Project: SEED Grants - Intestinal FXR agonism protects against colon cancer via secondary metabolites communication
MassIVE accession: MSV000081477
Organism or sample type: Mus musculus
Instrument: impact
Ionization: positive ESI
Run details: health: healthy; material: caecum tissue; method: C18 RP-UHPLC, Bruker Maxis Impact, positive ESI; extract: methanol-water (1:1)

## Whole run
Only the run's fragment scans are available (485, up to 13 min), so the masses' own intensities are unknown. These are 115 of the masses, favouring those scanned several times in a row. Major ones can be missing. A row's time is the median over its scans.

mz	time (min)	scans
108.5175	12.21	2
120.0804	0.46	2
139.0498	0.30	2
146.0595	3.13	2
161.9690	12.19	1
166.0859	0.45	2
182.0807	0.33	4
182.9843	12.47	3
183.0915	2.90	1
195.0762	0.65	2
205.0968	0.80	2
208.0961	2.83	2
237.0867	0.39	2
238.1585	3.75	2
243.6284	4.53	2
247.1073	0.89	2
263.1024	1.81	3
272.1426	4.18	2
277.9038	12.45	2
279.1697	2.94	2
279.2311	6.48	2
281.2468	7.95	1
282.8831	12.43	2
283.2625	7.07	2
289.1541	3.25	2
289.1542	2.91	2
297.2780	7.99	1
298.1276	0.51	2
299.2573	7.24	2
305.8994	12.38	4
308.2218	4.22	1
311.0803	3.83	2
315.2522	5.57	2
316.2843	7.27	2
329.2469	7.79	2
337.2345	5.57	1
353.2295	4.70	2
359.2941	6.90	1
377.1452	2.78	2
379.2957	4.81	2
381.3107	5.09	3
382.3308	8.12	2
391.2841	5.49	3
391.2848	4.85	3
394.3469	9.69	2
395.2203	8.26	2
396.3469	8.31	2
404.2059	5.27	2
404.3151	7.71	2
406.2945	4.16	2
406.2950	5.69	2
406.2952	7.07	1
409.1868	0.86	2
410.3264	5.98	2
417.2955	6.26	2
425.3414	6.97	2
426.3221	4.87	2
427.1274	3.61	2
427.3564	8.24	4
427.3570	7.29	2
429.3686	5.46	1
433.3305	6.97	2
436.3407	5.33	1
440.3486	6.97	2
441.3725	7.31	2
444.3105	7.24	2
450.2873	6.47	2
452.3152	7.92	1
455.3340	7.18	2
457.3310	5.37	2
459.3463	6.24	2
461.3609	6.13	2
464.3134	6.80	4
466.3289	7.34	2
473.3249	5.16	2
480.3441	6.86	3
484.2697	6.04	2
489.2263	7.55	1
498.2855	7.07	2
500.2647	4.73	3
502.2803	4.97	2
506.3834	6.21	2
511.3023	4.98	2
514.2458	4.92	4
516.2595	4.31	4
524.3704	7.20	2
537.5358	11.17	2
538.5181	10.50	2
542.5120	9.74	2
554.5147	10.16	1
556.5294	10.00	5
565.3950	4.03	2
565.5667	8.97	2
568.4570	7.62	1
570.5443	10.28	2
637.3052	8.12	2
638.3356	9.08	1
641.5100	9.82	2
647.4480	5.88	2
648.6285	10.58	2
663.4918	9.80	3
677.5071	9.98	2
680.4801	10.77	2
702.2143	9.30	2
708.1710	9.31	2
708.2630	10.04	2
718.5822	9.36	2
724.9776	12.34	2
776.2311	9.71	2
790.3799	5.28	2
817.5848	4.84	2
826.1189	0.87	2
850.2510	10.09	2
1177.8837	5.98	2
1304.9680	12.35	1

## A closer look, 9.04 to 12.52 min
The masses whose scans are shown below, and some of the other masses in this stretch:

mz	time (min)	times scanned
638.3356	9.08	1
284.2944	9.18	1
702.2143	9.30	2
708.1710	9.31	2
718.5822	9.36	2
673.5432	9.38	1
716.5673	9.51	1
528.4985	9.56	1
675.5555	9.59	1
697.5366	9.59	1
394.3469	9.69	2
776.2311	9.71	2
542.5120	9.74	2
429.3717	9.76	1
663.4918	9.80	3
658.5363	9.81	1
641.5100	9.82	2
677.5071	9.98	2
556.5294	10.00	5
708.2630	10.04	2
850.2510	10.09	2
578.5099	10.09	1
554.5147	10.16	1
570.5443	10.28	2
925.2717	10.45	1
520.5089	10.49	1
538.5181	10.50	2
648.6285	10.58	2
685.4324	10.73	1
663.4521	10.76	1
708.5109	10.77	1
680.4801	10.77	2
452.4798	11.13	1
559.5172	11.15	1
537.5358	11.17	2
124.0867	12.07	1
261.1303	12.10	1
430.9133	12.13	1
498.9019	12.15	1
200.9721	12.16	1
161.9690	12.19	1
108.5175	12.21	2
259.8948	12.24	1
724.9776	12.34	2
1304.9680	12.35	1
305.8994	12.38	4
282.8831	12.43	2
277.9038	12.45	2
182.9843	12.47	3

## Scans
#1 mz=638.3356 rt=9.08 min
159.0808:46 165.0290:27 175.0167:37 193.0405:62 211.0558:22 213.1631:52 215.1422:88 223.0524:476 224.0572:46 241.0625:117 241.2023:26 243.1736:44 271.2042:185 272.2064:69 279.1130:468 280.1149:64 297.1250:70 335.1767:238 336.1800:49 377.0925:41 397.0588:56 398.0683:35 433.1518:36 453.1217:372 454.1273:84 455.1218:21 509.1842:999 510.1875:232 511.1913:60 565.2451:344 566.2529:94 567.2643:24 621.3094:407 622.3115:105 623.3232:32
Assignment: Composition C33H54NO7P2+; not identified further. (p = 0.90).
Peaks: 159.0808 C11H11O+; 213.1631 C16H21+; 215.1422 C15H19O+; 241.0625 C11H14O4P+; 243.1736 C17H23O+; 271.2042 C19H27O+; 279.1130 C15H20O3P+; 297.1250 C15H22O4P+; 335.1767 C19H28O3P+; 397.0588 C17H19O7P2+; 453.1217 C21H27O7P2+; 509.1842 C25H35O7P2+; 565.2451 C29H43O7P2+ (C4H11N lost); 621.3094 C33H51O7P2+ (NH3 lost)

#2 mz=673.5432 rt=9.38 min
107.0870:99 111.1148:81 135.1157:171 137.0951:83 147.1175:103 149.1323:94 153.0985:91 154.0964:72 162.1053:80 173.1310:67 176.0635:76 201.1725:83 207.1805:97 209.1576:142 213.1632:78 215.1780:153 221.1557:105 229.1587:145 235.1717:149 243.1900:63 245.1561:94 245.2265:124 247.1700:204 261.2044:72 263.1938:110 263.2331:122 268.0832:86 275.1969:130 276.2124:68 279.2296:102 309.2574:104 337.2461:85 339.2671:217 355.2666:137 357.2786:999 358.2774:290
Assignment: Fragments with one fitting formula: 154.0964 C7H12N3O+, 149.1323 C11H17+.

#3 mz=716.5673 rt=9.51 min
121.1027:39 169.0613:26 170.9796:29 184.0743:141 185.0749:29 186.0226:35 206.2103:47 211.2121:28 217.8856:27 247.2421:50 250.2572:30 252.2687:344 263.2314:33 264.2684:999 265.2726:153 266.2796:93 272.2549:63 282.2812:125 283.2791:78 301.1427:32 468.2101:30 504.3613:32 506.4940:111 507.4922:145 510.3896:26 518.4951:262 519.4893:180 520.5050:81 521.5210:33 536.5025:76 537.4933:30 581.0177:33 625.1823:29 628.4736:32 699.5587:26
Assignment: Level 3: C40H77NO9 | [M+H]+ | HexCer 34:1;O3 or isomer. (hexosylceramide).
Peaks: 252.2687 C17H34N+; 264.2684 C18H34N+; 506.4940 C33H64NO2+; 536.5025 C34H66NO3+

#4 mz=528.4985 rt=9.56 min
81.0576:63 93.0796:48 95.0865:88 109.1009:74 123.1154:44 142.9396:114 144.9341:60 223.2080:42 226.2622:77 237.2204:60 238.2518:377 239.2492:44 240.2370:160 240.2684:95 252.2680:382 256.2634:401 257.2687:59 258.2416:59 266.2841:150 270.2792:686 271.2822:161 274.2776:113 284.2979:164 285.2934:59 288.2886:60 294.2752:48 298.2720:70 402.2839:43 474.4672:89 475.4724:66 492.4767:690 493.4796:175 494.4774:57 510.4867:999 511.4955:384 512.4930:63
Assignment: Ion C32H66NO4+, likely [M+H]+ of C32H65NO4; structure open. (p = 0.96). Likely class: Sphingolipids.
Peaks: 109.1009 C8H13+; 237.2204 C16H29O+; 238.2518 C16H32N+; 240.2684 C16H34N+; 252.2680 C17H34N+; 256.2634 C16H34NO+; 258.2416 C15H32NO2+; 266.2841 C18H36N+; 270.2792 C17H36NO+; 288.2886 C17H38NO2+; 298.2720 C18H36NO2+; 474.4672 C32H60NO+ (3 H2O lost); 492.4767 C32H62NO2+ (2 H2O lost); 510.4867 C32H64NO3+ (H2O lost)

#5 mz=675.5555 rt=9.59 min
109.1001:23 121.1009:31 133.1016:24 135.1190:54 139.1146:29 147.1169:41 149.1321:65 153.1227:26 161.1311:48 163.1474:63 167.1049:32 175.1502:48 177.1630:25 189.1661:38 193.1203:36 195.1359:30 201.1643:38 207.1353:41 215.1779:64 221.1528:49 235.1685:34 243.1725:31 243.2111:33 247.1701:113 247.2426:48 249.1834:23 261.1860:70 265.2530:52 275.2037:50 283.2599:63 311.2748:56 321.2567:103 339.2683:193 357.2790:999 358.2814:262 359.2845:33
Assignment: Composition C42H75O6+; not identified further. (p = 0.90). Likely class: Steroids and steroid derivatives.
Peaks: 147.1169 C11H15+; 149.1321 C11H17+; 161.1311 C12H17+; 163.1474 C12H19+; 215.1779 C16H23+; 221.1528 C14H21O2+; 265.2530 C18H33O+; 321.2567 C24H33+; 339.2683 C24H35O+; 357.2790 C24H37O2+

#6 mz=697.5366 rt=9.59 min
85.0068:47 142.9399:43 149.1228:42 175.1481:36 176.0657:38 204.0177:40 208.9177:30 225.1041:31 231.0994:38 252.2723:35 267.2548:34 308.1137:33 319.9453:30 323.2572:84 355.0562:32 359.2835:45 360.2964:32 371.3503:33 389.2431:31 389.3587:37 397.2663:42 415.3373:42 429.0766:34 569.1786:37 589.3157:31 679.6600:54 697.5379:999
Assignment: Tentative composition C42H74NaO6+. This ion alone may not settle the call.

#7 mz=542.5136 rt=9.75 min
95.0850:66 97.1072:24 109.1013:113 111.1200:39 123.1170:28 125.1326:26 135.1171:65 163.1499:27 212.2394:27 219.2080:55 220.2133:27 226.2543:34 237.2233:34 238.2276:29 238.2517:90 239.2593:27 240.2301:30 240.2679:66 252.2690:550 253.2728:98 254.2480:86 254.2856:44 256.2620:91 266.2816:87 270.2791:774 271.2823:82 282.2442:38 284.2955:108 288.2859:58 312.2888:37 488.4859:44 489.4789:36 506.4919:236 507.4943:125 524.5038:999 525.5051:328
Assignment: Ion C33H68NO4+, likely [M+H]+ of C33H67NO4; structure open. (p = 0.95). Likely class: Sphingolipids.
Peaks: 95.0850 C7H11+; 109.1013 C8H13+; 135.1171 C10H15+; 238.2517 C16H32N+; 240.2679 C16H34N+; 252.2690 C17H34N+; 254.2480 C16H32NO+; 256.2620 C16H34NO+; 270.2791 C17H36NO+; 506.4919 C33H64NO2+ (2 H2O lost); 524.5038 C33H66NO3+ (H2O lost)

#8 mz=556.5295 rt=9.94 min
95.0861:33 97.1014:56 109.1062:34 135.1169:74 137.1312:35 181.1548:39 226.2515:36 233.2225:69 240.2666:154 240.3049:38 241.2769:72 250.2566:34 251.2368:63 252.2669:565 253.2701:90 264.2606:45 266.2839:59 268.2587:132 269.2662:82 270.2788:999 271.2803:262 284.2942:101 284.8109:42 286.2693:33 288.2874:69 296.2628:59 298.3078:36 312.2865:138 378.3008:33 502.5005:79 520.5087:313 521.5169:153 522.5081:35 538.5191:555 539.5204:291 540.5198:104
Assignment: Ion C34H70NO4+, likely [M+H]+ of C34H69NO4; structure open. (p = 0.97). Likely class: Sphingolipids.
Peaks: 97.1014 C7H13+; 135.1169 C10H15+; 251.2368 C17H31O+; 252.2669 C17H34N+; 266.2839 C18H36N+; 270.2788 C17H36NO+; 284.2942 C18H38NO+; 520.5087 C34H66NO2+ (2 H2O lost); 538.5191 C34H68NO3+ (H2O lost)

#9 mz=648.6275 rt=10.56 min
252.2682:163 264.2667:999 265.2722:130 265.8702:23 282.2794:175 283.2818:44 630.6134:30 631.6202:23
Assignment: Level 3: Cer 18:1;O2/24:1 | C42H81NO3 | [M+H]+.
Peaks: 252.2682 C17H34N+; 264.2667 C18H34N+; 282.2794 C18H36NO+

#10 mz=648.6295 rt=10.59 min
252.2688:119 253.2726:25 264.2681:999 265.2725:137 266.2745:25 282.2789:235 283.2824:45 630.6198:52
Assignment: Level 3: Cer 18:1;O2/24:1 | C42H81NO3 | [M+H]+.
Peaks: 252.2688 C17H34N+; 264.2681 C18H34N+; 282.2789 C18H36NO+

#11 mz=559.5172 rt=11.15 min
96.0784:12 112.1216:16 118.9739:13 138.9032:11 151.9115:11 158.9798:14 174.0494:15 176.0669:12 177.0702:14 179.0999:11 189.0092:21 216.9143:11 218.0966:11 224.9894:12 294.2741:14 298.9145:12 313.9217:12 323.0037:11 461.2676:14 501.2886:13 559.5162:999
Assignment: Composition C34H68N2NaO2+; not identified further. This ion alone may not settle the call.

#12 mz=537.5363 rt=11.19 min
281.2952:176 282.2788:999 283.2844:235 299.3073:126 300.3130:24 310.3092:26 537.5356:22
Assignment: Ion C34H69N2O2+, likely [M+H]+ of C34H68N2O2; structure open. This scan alone may not settle the call. (p = 0.92).
Peaks: 281.2952 C18H37N2+; 282.2788 C18H36NO+; 537.5356 precursor
Chance of each structure for C34H68N2O2 [M+H]+: N-[2-(hexadecanoylamino)ethyl]hexadecanamide, CCCCCCCCCCCCCCCC(=O)NCCNC(=O)CCCCCCCCCCCCCCC (45%); not listed (55%)

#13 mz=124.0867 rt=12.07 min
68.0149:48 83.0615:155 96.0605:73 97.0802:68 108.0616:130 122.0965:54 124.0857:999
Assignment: Tentative composition C6H10N3+.

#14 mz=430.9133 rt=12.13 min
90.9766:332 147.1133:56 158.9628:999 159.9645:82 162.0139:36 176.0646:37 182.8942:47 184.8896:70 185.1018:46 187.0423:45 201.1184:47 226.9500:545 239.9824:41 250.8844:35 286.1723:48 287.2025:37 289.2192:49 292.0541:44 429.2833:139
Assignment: Likely salt cluster ion. (p = 0.84)

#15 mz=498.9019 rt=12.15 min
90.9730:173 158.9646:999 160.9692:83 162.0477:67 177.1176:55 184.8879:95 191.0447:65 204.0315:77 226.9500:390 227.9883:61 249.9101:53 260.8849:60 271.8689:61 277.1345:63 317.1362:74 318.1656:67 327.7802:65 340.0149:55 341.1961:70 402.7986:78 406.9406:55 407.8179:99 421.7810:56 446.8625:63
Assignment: Likely salt cluster ion. (p = 0.65)

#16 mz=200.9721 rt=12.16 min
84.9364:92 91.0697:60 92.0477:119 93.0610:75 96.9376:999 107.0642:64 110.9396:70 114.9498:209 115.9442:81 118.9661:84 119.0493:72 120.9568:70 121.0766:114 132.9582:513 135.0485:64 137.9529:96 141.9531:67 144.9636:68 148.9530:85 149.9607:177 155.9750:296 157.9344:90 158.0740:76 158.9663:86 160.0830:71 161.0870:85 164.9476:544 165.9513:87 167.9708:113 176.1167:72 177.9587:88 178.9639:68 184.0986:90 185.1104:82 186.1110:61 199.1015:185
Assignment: Likely inorganic or metal-containing ion. (p = 0.65)

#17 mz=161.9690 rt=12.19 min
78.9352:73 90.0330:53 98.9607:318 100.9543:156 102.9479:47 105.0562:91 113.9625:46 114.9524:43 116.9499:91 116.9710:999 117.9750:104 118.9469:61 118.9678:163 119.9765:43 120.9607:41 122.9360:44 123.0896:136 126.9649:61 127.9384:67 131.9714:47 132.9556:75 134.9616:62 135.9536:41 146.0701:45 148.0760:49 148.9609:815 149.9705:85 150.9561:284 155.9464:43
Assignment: Likely inorganic or metal-containing ion. (p = 0.80)

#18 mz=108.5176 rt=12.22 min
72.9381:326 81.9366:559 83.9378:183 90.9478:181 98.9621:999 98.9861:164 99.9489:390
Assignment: Likely inorganic or metal-containing ion. (p = 0.80)

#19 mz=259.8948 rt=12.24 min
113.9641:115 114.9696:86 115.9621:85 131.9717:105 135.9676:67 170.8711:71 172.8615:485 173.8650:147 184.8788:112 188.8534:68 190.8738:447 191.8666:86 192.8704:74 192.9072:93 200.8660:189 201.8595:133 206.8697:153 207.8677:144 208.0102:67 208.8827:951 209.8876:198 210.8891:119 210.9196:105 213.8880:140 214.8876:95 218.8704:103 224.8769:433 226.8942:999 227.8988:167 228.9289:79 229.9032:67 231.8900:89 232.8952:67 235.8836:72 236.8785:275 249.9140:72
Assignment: Likely inorganic or metal-containing ion. (p = 0.80)

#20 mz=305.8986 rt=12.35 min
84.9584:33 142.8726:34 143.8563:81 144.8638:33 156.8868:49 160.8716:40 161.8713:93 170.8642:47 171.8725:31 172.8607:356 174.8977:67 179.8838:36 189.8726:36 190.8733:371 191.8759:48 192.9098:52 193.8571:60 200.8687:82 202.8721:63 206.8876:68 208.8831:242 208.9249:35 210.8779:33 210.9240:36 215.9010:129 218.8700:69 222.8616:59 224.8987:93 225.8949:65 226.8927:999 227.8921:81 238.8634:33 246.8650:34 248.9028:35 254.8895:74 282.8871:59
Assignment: Likely inorganic or metal-containing ion. (p = 0.80)

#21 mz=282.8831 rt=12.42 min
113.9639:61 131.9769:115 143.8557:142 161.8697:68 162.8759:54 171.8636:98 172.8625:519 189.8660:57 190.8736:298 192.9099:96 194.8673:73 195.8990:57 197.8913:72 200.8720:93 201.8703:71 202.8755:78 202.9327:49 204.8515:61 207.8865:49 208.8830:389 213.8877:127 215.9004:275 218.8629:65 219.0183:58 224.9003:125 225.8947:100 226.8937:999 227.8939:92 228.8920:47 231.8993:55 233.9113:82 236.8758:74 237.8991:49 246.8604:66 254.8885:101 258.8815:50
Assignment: Likely inorganic or metal-containing ion. (p = 0.80)

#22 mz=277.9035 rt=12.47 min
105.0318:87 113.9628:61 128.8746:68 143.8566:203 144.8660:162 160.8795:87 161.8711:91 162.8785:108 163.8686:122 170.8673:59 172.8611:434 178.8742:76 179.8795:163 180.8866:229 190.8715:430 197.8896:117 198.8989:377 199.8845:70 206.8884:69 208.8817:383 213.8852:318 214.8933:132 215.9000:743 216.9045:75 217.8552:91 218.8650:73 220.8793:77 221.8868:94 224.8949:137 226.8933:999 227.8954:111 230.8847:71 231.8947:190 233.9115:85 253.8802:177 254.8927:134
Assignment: Likely inorganic or metal-containing ion. (p = 0.80)

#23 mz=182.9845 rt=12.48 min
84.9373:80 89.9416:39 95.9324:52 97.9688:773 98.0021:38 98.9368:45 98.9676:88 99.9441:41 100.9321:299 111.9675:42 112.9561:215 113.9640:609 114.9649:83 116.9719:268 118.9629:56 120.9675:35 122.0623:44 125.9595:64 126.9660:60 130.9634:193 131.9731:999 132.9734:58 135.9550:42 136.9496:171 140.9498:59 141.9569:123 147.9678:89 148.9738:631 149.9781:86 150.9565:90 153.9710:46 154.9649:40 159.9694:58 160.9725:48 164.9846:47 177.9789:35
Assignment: Likely inorganic or metal-containing ion. (p = 0.80)

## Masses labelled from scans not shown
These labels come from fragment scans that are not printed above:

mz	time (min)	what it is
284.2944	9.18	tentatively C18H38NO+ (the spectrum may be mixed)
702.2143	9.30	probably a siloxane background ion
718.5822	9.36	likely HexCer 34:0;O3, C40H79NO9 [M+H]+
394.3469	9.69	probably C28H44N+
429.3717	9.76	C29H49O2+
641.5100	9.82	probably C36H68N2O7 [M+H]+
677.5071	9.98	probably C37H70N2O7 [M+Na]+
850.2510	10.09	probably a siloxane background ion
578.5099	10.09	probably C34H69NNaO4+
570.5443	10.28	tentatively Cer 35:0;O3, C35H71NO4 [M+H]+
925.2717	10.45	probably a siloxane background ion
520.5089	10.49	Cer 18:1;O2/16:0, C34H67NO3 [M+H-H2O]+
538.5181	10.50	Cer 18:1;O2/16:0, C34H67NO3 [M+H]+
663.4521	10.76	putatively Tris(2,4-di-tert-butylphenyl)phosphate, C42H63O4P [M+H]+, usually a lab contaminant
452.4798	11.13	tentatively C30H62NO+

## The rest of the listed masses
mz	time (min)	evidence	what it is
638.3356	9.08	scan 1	C33H54NO7P2+
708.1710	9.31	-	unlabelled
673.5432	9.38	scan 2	unlabelled
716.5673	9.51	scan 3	tentatively HexCer 34:1;O3 or an isomer, C40H77NO9 [M+H]+
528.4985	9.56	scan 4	probably C32H65NO4 [M+H]+
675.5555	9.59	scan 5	C42H75O6+
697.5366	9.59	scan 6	tentatively C42H74NaO6+
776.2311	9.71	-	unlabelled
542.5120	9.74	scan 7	probably C33H67NO4 [M+H]+
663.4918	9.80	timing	probably [M+Na]+ of the molecule that gives 641.5100 (C36H68N2O7)
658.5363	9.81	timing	probably [M+NH4]+ of the molecule that gives 641.5100 (C36H68N2O7)
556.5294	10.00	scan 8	probably C34H69NO4 [M+H]+
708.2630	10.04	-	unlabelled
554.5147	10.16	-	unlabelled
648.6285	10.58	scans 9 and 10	Cer 18:1;O2/24:1, C42H81NO3 [M+H]+
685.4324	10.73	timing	probably [M+Na]+ of the molecule that gives 663.4521 (putatively Tris(2,4-di-tert-butylphenyl)phosphate), usually a lab contaminant
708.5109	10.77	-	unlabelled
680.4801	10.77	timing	probably [M+NH4]+ of the molecule that gives 663.4521 (putatively Tris(2,4-di-tert-butylphenyl)phosphate), usually a lab contaminant
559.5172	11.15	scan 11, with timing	probably [M+Na]+ of the molecule that gives 537.5358 (C34H68N2O2)
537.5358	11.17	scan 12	probably C34H68N2O2 [M+H]+
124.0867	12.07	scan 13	tentatively C6H10N3+
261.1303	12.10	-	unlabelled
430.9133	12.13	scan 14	probably a salt cluster ion
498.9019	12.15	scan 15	probably a salt cluster ion
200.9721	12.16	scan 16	probably an inorganic or metal-containing ion
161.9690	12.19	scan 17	probably an inorganic or metal-containing ion
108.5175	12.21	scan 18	probably an inorganic or metal-containing ion
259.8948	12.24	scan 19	probably an inorganic or metal-containing ion
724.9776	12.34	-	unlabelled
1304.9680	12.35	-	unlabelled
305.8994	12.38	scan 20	probably an inorganic or metal-containing ion
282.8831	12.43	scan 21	probably an inorganic or metal-containing ion
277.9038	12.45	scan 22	probably an inorganic or metal-containing ion
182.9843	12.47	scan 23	probably an inorganic or metal-containing ion

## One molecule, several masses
- At 9.82 min, 3 masses probably come from one molecule, C36H68N2O7: 641.5100 [M+H]+, 663.4918 [M+Na]+ and 658.5363 [M+NH4]+.
- At 10.76 min, 3 masses probably come from one molecule, putatively Tris(2,4-di-tert-butylphenyl)phosphate (C42H63O4P), usually a lab contaminant: 663.4521 [M+H]+, 685.4324 [M+Na]+ and 680.4801 [M+NH4]+.
- At 11.17 min, 2 masses probably come from one molecule, C34H68N2O2: 537.5358 [M+H]+ and 559.5172 [M+Na]+.